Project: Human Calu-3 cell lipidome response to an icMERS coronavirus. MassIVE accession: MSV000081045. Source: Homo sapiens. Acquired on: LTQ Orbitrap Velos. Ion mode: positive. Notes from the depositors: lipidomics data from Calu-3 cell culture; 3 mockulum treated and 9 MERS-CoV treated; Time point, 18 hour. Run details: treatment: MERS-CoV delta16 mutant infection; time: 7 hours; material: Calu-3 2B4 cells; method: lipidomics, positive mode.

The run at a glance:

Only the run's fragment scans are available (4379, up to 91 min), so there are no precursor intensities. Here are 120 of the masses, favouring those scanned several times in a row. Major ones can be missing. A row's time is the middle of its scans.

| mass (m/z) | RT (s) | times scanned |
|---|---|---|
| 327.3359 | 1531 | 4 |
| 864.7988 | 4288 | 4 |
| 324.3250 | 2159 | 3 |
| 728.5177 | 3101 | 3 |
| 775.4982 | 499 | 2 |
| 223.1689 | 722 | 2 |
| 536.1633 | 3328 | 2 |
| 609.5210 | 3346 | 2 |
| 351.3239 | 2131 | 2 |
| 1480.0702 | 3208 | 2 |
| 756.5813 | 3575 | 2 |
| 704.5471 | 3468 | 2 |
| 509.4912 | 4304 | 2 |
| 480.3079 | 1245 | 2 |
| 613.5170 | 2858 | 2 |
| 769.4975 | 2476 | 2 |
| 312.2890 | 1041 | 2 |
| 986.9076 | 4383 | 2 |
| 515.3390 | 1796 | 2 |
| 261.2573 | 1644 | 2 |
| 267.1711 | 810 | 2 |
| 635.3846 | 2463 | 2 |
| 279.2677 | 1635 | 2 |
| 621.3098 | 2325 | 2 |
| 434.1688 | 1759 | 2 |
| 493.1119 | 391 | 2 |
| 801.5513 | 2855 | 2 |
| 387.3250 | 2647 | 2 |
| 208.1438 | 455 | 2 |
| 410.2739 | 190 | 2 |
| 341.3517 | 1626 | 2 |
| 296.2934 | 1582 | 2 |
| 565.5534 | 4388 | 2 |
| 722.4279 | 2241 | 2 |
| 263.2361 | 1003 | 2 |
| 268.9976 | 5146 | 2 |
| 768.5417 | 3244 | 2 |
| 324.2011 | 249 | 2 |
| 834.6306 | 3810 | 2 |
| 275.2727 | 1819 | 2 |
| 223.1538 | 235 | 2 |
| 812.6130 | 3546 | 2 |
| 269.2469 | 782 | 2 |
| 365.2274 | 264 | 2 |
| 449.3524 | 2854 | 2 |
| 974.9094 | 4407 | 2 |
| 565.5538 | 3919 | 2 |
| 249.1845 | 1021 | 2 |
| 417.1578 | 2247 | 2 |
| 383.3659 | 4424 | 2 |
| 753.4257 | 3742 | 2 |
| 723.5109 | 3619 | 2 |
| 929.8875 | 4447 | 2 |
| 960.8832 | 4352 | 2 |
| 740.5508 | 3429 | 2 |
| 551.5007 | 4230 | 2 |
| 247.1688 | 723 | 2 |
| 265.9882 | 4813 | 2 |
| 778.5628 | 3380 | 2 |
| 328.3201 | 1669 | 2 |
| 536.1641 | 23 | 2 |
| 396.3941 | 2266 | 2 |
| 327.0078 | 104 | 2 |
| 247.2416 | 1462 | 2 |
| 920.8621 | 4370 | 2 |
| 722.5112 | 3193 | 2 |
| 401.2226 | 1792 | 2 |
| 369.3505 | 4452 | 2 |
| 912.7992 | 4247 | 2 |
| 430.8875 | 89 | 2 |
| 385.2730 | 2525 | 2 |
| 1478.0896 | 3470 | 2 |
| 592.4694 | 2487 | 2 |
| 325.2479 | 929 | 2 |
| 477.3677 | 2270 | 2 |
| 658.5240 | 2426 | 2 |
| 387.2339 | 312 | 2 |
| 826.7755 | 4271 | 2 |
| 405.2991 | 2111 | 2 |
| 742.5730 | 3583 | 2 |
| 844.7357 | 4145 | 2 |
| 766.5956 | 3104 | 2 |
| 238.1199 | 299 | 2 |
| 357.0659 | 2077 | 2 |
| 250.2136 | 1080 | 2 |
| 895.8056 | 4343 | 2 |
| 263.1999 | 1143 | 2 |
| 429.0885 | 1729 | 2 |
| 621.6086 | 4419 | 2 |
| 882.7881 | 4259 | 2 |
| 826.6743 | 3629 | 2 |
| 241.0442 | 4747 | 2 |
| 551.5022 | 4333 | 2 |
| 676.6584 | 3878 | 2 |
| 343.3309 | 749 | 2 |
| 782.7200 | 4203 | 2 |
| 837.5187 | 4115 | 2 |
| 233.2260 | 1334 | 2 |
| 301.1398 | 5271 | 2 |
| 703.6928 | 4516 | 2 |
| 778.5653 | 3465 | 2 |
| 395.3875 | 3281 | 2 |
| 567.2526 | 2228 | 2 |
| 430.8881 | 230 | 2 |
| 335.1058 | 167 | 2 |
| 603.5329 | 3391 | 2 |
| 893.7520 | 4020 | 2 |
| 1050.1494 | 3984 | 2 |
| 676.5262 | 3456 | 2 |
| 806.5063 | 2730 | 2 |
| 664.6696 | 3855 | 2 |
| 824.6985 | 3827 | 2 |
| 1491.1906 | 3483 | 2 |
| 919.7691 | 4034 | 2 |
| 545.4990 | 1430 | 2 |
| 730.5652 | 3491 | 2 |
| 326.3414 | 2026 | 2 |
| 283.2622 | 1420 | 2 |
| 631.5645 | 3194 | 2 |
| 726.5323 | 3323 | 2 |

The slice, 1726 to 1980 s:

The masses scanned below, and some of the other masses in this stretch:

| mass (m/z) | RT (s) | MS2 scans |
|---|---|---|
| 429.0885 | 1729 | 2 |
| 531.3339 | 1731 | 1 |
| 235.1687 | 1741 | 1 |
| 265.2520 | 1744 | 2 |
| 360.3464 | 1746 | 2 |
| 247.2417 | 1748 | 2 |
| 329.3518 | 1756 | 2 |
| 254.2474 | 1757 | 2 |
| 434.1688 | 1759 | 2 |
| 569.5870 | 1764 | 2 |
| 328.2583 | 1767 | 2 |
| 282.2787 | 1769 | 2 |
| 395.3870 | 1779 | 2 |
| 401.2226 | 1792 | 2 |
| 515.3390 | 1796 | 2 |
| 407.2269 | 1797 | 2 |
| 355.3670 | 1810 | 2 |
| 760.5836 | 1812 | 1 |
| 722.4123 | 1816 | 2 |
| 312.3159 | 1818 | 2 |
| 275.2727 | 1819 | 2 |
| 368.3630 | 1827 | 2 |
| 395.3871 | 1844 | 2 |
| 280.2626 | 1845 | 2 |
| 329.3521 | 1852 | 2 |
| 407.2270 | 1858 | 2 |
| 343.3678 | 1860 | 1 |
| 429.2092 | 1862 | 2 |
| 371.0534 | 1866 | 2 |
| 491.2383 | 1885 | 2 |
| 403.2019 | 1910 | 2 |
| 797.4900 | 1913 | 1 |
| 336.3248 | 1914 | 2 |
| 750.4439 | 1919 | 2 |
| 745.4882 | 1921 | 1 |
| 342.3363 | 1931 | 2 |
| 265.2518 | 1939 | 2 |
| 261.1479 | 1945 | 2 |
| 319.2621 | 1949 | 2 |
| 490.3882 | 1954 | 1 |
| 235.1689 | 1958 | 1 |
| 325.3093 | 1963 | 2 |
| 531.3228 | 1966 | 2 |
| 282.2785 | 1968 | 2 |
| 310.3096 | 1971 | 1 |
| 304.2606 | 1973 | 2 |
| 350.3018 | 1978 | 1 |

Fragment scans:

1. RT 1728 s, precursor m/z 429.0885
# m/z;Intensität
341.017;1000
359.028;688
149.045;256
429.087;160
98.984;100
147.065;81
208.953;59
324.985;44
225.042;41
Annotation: Likely siloxane background ion.

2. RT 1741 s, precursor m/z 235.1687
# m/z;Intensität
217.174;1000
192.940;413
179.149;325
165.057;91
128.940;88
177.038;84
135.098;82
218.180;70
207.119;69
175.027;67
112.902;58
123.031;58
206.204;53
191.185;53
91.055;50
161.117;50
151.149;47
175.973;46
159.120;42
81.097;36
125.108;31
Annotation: Tentative composition C15H23O2+. Much of the strong signal is not assigned to this ion.

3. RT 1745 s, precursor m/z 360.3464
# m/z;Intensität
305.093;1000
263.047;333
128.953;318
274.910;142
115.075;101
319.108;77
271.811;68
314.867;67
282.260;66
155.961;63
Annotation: Tentative composition C21H46NO3+. This scan alone may not settle the call.

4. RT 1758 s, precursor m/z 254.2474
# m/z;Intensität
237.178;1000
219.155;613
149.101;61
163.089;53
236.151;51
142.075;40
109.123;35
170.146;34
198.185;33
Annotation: Composition C16H32NO+; not identified further. This scan alone may not settle the call. Much of the strong signal is not assigned to this ion.

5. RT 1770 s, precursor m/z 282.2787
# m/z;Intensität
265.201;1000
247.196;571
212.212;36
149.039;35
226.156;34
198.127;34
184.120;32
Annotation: Composition C18H36NO+; not identified further. This scan alone may not settle the call. Much of the strong signal is not assigned to this ion.

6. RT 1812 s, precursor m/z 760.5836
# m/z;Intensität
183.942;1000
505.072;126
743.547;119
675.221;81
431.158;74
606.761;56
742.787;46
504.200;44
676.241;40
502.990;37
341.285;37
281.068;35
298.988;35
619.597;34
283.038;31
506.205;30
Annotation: Composition C42H83NO8P+; not identified further. This scan alone may not settle the call.

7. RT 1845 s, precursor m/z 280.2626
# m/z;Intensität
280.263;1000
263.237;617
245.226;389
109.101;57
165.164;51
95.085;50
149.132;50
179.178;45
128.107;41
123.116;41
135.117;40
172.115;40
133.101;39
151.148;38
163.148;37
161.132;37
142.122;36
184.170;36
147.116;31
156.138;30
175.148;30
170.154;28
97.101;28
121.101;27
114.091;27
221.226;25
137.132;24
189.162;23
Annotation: Composition C18H34NO+; not identified further.
Assigned peaks: m/z 95.085 C7H11+; m/z 97.101 C7H13+; m/z 109.101 C8H13+; m/z 114.091 C6H12NO+; m/z 121.101 C9H13+; m/z 123.116 C9H15+; m/z 128.107 C7H14NO+; m/z 133.101 C10H13+; m/z 135.117 C10H15+; m/z 142.122 C8H16NO+; m/z 147.116 C11H15+; m/z 149.132 C11H17+; m/z 151.148 C11H19+; m/z 156.138 C9H18NO+; m/z 163.148 C12H19+; m/z 165.164 C12H21+; m/z 170.154 C10H20NO+; m/z 179.178 C13H23+; m/z 184.170 C11H22NO+ loss of C7H12; m/z 221.226 C16H29+ loss of C2H5NO; m/z 245.226 C18H29+ loss of H2O + NH3; m/z 263.237 C18H31O+ loss of NH3; m/z 280.263 precursor

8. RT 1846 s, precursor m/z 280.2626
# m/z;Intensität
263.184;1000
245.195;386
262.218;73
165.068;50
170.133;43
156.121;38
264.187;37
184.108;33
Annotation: Composition C18H34NO+; not identified further. This scan alone may not settle the call. Much of the strong signal is not assigned to this ion.

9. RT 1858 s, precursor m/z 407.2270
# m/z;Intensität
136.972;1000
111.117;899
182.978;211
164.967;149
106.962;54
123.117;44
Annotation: Ion C20H39O4S2+, likely [M+H]+ of C20H38O4S2; structure open.
Assigned peaks: m/z 106.962 C2H3OS2+; m/z 111.117 C8H15+; m/z 123.117 C9H15+; m/z 136.972 C3H5O2S2+; m/z 164.967 C4H5O3S2+; m/z 182.978 C4H7O4S2+
Ranked candidates for C20H38O4S2 [M+H]+: CCCCC(CC)COC(=O)CSSCC(=O)OCC(CC)CCCC, p=0.26; CC(C)CCCCCOC(=O)CSSCC(=O)OCCCCCC(C)C, p=0.12; octyl 2-[(2-octoxy-2-oxoethyl)disulfanyl]acetate, CCCCCCCCOC(=O)CSSCC(=O)OCCCCCCCC, p=0.06; none of these, p=0.56

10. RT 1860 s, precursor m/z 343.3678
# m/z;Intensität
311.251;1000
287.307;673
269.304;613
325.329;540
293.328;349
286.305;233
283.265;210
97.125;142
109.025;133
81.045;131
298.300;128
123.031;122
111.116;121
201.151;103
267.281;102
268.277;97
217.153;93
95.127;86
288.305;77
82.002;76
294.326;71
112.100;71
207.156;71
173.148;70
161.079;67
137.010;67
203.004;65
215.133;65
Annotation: Small ions: 111.116 C8H15+, 81.045 C4H5N2+. No formula scored well. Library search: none.

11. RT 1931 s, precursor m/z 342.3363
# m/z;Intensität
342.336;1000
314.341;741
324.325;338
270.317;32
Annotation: Ion C21H44NO2+, likely [M+H]+ of C21H43NO2; structure open.
Assigned peaks: m/z 314.341 C20H44NO+ loss of CO; m/z 324.325 C21H42NO+ loss of H2O; m/z 342.336 precursor

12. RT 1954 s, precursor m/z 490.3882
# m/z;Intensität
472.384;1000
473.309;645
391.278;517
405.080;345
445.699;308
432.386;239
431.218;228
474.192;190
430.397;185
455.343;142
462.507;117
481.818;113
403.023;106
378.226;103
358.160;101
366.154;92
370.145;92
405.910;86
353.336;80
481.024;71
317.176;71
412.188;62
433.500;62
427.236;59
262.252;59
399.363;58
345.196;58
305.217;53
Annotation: Tentative composition C30H52NO4+.

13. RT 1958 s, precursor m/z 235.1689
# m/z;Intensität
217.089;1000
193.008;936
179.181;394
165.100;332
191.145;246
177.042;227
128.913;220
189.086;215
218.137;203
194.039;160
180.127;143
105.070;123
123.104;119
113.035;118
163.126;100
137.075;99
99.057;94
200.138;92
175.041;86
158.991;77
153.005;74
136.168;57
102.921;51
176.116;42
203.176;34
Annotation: Tentative composition C15H23O2+. This scan alone may not settle the call. Much of the strong signal is not assigned to this ion.

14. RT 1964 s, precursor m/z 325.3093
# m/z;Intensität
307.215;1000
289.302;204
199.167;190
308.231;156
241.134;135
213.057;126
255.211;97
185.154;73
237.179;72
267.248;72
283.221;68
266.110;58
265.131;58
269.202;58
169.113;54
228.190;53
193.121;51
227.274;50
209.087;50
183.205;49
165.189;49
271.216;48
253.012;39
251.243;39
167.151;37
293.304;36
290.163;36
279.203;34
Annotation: Tentative composition C21H41O2+. This scan alone may not settle the call. Much of the strong signal is not assigned to this ion.

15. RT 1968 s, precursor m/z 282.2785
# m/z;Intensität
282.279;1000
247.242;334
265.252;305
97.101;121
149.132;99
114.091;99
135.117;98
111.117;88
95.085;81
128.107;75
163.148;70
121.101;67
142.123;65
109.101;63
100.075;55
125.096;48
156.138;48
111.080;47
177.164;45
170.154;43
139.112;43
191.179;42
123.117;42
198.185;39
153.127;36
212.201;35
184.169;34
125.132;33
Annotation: Tentatively the lipid FA 18:1 amide (C18H35NO, [M+H]+).
Assigned peaks: m/z 95.085 C7H11+; m/z 97.101 C7H13+; m/z 100.075 C5H10NO+; m/z 109.101 C8H13+; m/z 111.080 C7H11O+; m/z 111.117 C8H15+; m/z 114.091 C6H12NO+; m/z 121.101 C9H13+; m/z 123.117 C9H15+; m/z 125.096 C8H13O+; m/z 125.132 C9H17+; m/z 128.107 C7H14NO+; m/z 135.117 C10H15+; m/z 139.112 C9H15O+; m/z 142.123 C8H16NO+; m/z 149.132 C11H17+; m/z 153.127 C10H17O+; m/z 156.138 C9H18NO+; m/z 170.154 C10H20NO+; m/z 184.169 C11H22NO+ loss of C7H14; m/z 198.185 C12H24NO+ loss of C6H12; m/z 212.201 C13H26NO+ loss of C5H10; m/z 247.242 C18H31+ loss of H2O + NH3; m/z 265.252 C18H33O+ loss of NH3; m/z 282.279 precursor

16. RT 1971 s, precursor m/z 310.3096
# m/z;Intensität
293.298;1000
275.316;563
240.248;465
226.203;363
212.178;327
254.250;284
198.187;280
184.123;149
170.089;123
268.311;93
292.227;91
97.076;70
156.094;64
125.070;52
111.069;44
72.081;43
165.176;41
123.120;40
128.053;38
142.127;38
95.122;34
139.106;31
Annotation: Tentative composition C20H40NO+. Much of the strong signal is not assigned to this ion.

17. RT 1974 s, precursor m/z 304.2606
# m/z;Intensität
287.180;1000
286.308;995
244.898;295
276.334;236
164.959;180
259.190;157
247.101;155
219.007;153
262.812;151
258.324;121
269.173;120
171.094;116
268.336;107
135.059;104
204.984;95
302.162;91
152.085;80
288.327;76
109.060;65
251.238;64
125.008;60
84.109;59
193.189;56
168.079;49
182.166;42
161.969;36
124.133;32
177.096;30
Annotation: Tentative composition C18H35NNaO+. This ion alone may not settle the call.

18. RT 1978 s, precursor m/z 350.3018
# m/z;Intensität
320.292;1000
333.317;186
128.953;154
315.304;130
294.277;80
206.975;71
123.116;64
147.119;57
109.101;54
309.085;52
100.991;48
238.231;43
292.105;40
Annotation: Losses from the precursor: CH2O to 320.292. Small ions: 123.116 C9H15+, 109.101 C8H13+. No formula scored well. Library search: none.

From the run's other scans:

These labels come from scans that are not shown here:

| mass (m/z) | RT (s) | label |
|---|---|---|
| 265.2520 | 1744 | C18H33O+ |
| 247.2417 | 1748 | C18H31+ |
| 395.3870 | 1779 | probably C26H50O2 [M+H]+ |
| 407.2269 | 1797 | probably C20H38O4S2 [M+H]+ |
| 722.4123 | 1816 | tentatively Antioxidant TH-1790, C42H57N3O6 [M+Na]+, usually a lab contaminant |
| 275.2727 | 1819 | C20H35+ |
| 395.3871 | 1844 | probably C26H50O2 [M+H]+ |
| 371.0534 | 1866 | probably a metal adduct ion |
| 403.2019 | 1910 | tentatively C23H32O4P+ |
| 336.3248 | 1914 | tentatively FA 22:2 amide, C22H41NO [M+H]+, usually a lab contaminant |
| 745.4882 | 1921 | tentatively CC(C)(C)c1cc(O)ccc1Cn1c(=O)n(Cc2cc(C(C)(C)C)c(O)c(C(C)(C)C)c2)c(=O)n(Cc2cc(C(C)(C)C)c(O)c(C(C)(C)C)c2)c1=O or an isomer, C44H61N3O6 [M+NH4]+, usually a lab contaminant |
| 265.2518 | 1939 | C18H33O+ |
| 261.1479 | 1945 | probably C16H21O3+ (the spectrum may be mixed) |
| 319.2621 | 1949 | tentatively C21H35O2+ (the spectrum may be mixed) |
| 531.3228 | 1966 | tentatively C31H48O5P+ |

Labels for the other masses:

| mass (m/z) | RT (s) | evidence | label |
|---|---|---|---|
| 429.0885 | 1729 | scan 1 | probably a siloxane background ion |
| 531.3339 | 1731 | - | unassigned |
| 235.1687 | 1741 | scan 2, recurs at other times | tentatively C15H23O2+ (the spectrum may be mixed) (perhaps background, or a peak's tail) |
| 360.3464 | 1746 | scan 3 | tentatively C21H46NO3+ |
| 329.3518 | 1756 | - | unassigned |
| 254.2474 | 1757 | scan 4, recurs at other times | probably C16H32NO+ (the spectrum may be mixed) (perhaps background, or a peak's tail) |
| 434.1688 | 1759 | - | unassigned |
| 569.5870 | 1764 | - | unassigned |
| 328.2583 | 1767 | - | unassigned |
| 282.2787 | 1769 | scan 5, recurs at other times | probably C18H36NO+ (the spectrum may be mixed) (perhaps background, or a peak's tail) |
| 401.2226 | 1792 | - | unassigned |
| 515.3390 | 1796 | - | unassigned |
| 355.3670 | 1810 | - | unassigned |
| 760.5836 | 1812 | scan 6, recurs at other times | probably C42H83NO8P+ (perhaps background, or a peak's tail) |
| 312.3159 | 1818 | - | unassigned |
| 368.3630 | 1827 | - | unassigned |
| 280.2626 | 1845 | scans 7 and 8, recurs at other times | C18H34NO+ (perhaps background, or a peak's tail) |
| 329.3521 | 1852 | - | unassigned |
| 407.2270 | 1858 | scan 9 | probably C20H38O4S2 [M+H]+ |
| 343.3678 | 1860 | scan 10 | unassigned |
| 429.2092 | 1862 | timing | probably [M+Na]+ of the molecule that gives 407.2270 (C20H38O4S2) |
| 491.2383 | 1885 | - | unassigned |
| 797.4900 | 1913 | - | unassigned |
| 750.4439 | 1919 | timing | probably [M+Na]+ of the molecule that gives 745.4882 (C44H61N3O6), usually a lab contaminant |
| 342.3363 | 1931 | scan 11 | probably C21H43NO2 [M+H]+ |
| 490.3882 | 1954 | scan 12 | tentatively C30H52NO4+ |
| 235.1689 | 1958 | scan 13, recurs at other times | tentatively C15H23O2+ (the spectrum may be mixed) (perhaps background, or a peak's tail) |
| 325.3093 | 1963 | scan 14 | tentatively C21H41O2+ (the spectrum may be mixed) |
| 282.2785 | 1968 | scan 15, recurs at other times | tentatively FA 18:1 amide, C18H35NO [M+H]+, usually a lab contaminant (perhaps background, or a peak's tail) |
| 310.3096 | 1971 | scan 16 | tentatively C20H40NO+ (the spectrum may be mixed) |
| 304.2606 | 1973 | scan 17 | tentatively C18H35NNaO+ |
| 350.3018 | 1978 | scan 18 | unassigned |

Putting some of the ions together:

- At 1858 s, 2 masses probably come from one molecule, C20H38O4S2: 407.2270 [M+H]+ and 429.2092 [M+Na]+.
- At 1921 s, 2 masses probably come from one molecule, tentatively CC(C)(C)c1cc(O)ccc1Cn1c(=O)n(Cc2cc(C(C)(C)C)c(O)c(C(C)(C)C)c2)c(=O)n(Cc2cc(C(C)(C)C)c(O)c(C(C)(C)C)c2)c1=O or an isomer (C44H61N3O6), usually a lab contaminant: 745.4882 [M+NH4]+ and 750.4439 [M+Na]+.